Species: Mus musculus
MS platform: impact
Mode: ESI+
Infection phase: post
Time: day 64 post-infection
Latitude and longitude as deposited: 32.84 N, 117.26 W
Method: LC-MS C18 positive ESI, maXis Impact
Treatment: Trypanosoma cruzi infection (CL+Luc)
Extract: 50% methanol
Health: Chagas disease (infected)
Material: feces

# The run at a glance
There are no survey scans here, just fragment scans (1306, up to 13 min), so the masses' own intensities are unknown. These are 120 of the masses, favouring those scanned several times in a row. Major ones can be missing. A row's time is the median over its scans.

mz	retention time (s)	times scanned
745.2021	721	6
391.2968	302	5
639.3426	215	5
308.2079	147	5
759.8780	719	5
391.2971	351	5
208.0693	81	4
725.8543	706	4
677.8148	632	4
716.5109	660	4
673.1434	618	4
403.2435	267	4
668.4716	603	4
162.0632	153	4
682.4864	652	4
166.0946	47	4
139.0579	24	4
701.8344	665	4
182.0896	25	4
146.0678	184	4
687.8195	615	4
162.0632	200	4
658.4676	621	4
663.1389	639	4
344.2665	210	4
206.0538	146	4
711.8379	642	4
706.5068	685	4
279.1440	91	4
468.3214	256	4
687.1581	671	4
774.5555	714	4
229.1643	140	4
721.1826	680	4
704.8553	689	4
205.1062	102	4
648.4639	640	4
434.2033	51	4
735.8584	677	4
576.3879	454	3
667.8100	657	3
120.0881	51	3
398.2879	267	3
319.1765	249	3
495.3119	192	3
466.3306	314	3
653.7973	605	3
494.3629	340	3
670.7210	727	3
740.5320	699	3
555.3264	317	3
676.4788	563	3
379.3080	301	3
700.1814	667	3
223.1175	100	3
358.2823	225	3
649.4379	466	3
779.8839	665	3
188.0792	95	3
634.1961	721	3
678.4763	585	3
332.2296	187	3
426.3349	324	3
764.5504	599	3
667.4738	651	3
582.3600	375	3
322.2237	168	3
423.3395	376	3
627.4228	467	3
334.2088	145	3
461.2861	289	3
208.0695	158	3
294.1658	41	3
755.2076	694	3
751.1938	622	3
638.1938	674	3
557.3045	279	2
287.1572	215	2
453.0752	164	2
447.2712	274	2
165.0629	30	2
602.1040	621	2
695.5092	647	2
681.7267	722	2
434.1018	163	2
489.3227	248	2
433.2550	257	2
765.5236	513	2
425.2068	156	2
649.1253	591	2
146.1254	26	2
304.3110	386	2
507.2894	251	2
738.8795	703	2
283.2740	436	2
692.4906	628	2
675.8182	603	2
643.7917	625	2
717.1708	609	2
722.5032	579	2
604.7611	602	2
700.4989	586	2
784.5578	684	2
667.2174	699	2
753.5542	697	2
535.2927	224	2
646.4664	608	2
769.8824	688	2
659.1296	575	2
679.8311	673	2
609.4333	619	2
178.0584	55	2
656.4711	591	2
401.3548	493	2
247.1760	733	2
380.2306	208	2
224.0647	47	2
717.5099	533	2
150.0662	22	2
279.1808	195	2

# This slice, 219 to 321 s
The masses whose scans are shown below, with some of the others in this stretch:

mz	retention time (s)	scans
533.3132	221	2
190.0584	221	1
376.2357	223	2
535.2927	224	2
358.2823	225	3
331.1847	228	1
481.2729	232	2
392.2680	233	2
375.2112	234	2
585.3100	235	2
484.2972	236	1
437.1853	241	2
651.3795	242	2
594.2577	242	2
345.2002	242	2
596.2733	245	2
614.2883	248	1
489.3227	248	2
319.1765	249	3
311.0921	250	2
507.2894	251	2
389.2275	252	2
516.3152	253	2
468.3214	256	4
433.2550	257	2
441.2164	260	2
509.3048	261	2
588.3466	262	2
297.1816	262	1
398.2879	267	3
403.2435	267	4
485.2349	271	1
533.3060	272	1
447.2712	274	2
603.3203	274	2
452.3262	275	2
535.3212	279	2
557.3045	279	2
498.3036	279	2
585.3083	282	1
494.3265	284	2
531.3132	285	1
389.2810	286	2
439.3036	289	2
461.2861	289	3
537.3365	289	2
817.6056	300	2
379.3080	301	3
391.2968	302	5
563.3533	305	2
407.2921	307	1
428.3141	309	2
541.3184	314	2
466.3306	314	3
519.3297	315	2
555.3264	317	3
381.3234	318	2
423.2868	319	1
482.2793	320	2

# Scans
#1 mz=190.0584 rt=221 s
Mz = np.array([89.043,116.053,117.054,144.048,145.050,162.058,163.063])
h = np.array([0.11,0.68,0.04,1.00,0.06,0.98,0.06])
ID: Reads as aluminium adduct ion (AlC10H11O2+).

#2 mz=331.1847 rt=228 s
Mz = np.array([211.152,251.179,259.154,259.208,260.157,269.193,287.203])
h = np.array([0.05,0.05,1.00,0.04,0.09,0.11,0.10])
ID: Formula candidates: C19H27N2OS+ 0.24. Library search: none.

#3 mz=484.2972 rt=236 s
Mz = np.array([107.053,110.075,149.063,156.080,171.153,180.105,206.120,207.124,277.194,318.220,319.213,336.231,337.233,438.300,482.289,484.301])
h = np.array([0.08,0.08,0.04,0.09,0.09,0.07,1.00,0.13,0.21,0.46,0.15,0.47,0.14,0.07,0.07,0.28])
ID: Formula: undetermined. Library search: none.

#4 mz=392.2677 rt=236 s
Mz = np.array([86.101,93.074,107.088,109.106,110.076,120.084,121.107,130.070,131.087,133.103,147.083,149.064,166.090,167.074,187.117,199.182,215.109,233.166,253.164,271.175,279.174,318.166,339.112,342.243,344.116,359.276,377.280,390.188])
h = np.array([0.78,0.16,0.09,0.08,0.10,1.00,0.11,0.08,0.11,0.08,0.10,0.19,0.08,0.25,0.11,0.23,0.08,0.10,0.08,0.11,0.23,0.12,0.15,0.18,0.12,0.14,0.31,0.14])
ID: Formula: undetermined. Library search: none.

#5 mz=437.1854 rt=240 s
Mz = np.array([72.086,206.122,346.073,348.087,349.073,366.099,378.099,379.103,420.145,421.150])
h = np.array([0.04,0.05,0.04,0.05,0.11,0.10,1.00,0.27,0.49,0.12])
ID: Formula candidates: C23H25N4O5+ 0.28. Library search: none.

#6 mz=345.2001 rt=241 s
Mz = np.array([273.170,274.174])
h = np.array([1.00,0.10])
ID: Formula candidates: C20H29N2OS+ 0.16. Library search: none.

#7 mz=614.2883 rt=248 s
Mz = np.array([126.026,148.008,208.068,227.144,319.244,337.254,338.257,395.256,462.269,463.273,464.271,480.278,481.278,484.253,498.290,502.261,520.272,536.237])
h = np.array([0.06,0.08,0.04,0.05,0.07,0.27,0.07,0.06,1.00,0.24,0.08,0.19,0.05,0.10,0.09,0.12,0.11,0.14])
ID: [M+NH4]+ of C26H45NO10S2; a weak lead is 3-Sulfocholyltaurine, CC(CCC(=O)NCCS(=O)(=O)O)C1CCC2C3C(O)CC4CC(OS(=O)(=O)O)CCC4(C)C3CC(O)C12C or something close to it. The selected precursor is its M+1 isotope peak.

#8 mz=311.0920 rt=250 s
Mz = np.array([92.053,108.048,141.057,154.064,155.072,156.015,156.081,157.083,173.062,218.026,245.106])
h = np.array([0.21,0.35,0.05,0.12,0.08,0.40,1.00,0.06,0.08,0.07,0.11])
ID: Formula candidates: C10H19N2O7S+ 0.12. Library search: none.

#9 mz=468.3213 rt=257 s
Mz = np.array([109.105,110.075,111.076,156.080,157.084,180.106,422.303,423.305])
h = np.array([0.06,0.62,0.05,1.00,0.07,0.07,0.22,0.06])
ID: [M+H]+ of C28H41N3O3; a weak lead is CCC=CCC=CCC=CCC=CCC=CCCCCCC(=O)NC(Cc1ncc[nH]1)C(=O)O or something close to it. A better scan would help confirm this.
Assigned peaks: 156.080 = C11H10N+
Chance of each structure for C28H41N3O3 [M+H]+: CCC=CCC=CCC=CCC=CCC=CCCCCCC(=O)NC(Cc1ncc[nH]1)C(=O)O (0.18); not listed (0.82)

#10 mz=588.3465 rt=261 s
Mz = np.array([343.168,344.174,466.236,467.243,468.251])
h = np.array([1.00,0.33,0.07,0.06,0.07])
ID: Formula candidates: C33H51NO6P+ 0.14. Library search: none.

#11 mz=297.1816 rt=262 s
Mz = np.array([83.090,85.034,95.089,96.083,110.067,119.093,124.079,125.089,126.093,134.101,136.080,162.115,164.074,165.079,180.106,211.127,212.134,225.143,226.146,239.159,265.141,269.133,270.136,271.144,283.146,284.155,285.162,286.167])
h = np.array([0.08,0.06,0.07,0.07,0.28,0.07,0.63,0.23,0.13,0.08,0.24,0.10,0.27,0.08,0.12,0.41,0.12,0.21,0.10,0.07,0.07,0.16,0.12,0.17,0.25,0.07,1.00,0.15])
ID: Formula: undetermined. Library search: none.

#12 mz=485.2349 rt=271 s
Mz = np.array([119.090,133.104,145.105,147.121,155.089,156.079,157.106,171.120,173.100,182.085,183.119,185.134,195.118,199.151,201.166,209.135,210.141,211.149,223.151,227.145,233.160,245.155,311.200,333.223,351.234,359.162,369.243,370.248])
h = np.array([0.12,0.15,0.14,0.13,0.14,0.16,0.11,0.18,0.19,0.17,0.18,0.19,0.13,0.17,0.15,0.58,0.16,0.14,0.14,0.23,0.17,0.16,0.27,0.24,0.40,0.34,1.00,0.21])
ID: Ion formula probably C24H38O8P+.

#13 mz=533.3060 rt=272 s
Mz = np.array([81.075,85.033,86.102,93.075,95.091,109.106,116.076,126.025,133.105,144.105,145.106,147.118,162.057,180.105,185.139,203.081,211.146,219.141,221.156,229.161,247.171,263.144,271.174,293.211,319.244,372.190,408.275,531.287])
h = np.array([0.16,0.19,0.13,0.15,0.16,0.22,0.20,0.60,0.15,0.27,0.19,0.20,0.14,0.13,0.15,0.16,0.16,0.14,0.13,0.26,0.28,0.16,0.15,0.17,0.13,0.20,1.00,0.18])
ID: Formula: undetermined. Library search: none.

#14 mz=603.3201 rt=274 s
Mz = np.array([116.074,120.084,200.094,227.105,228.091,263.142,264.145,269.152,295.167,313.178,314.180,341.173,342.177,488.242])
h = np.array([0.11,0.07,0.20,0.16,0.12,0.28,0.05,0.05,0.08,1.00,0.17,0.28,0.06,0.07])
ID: Ion formula probably C34H43N4O6+. A better scan would help confirm this.
Assigned peaks: 200.094 = C9H14NO4+; 227.105 = C10H15N2O4+; 263.142 = C14H19N2O3+; 269.152 = C13H21N2O4+; 295.167 = C15H23N2O4+; 313.178 = C15H25N2O5+; 341.173 = C16H25N2O6+; 488.242 = C30H34NO5+

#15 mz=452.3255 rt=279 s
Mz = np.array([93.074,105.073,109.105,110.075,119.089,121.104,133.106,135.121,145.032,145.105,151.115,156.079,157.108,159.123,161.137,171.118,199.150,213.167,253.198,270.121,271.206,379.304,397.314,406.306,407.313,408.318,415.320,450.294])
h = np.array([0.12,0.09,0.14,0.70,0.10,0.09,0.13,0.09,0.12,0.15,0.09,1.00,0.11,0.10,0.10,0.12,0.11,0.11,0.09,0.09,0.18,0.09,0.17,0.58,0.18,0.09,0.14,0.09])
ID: Formula: undetermined. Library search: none.

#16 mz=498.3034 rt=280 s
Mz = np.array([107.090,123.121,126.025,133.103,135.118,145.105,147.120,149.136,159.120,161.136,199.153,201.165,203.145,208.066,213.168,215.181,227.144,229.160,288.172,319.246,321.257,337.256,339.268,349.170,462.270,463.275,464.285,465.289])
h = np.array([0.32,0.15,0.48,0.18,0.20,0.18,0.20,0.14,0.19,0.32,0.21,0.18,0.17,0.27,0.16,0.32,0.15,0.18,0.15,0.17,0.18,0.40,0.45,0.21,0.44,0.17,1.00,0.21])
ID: Formula: undetermined. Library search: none.

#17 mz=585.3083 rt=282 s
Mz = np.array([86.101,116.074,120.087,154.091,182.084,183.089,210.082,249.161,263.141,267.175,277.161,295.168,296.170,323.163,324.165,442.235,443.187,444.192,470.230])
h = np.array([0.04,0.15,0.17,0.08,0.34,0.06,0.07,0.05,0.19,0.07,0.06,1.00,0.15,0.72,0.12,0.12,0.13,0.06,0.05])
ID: Ion formula probably C34H41N4O5+. This ion alone may not settle the call.
Assigned peaks: 249.161 = C14H21N2O2+; 263.141 = C14H19N2O3+; 267.175 = C19H23O+; 277.161 = C20H21O+; 323.163 = C16H23N2O5+; 442.235 = C24H32N3O5+; 443.187 = C28H27O5+; 470.230 = C32H28N3O+

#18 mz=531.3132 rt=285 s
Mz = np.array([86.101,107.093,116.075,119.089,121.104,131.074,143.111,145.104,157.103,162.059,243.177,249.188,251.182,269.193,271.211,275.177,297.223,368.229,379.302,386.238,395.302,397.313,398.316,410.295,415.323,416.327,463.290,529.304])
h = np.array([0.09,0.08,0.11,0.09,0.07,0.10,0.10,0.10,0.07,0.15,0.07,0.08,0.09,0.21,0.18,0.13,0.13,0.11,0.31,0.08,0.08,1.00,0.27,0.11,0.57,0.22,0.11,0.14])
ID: Ion formula probably C27H48O8P+. A better scan would help confirm this.

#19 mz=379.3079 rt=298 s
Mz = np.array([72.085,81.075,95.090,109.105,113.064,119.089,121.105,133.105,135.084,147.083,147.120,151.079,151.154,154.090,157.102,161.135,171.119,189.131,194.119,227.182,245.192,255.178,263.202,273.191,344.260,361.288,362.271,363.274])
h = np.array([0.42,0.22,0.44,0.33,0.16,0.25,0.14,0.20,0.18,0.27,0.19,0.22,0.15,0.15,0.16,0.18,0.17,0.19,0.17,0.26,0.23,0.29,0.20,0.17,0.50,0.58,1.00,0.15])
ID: Formula: undetermined. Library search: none.

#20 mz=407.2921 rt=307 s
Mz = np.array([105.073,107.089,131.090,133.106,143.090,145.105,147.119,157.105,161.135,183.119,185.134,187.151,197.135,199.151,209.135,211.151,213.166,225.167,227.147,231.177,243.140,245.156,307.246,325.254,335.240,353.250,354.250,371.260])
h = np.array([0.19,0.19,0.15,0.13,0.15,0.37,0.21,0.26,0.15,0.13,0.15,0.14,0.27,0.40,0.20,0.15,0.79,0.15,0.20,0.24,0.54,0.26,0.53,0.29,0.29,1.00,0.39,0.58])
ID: Formula: undetermined. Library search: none.

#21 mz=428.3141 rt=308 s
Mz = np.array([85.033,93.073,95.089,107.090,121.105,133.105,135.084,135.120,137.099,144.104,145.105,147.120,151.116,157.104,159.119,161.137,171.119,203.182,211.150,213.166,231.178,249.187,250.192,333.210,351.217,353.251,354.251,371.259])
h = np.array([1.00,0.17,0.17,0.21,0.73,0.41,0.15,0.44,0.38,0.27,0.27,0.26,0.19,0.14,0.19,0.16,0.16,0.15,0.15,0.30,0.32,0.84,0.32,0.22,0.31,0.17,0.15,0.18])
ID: Formula: undetermined. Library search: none.

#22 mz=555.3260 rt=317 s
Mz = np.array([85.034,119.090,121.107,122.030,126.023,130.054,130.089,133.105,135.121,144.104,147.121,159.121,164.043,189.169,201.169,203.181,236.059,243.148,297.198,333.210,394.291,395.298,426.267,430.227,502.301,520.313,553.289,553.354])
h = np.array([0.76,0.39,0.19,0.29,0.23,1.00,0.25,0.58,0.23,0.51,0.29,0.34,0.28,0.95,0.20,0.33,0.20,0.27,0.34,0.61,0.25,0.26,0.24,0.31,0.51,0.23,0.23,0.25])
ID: Formula: undetermined. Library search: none.

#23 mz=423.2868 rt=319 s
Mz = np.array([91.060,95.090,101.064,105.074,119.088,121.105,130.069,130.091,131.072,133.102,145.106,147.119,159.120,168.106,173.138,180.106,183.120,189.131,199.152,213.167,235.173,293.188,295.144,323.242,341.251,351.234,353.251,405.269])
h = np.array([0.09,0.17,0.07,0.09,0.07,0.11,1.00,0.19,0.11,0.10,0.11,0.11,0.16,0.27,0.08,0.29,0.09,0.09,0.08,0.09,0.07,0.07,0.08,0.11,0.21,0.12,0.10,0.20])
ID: Formula: undetermined. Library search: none.

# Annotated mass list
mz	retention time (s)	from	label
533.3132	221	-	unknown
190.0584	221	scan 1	probably an aluminium adduct ion
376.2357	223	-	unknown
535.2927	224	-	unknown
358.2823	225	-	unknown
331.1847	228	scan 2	unknown
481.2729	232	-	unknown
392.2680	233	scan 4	unknown
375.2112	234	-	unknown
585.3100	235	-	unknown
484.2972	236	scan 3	unknown
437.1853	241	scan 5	unknown
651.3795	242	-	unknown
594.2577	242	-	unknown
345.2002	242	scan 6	unknown
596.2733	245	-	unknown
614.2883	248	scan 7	perhaps an isotope peak of C26H49N2O10S2+
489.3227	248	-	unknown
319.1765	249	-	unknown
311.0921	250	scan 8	unknown
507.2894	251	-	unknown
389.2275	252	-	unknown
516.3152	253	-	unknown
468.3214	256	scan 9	tentatively CCC=CCC=CCC=CCC=CCC=CCCCCCC(=O)NC(Cc1ncc[nH]1)C(=O)O or an isomer, C28H41N3O3 [M+H]+
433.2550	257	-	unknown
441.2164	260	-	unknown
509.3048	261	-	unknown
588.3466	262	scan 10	unknown
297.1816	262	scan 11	unknown
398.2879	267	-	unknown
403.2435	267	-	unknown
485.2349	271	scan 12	tentatively C24H38O8P+
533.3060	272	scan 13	unknown
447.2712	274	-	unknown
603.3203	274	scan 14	tentatively C34H43N4O6+
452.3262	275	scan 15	unknown
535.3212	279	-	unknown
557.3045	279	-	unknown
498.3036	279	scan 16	unknown
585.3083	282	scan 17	tentatively C34H41N4O5+
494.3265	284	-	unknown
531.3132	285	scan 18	tentatively C27H48O8P+
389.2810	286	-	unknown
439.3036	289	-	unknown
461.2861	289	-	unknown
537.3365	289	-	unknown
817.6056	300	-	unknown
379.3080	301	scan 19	unknown
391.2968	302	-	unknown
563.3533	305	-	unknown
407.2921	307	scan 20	unknown
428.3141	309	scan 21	unknown
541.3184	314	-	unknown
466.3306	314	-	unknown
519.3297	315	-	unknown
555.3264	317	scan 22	unknown
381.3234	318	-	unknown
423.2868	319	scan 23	unknown
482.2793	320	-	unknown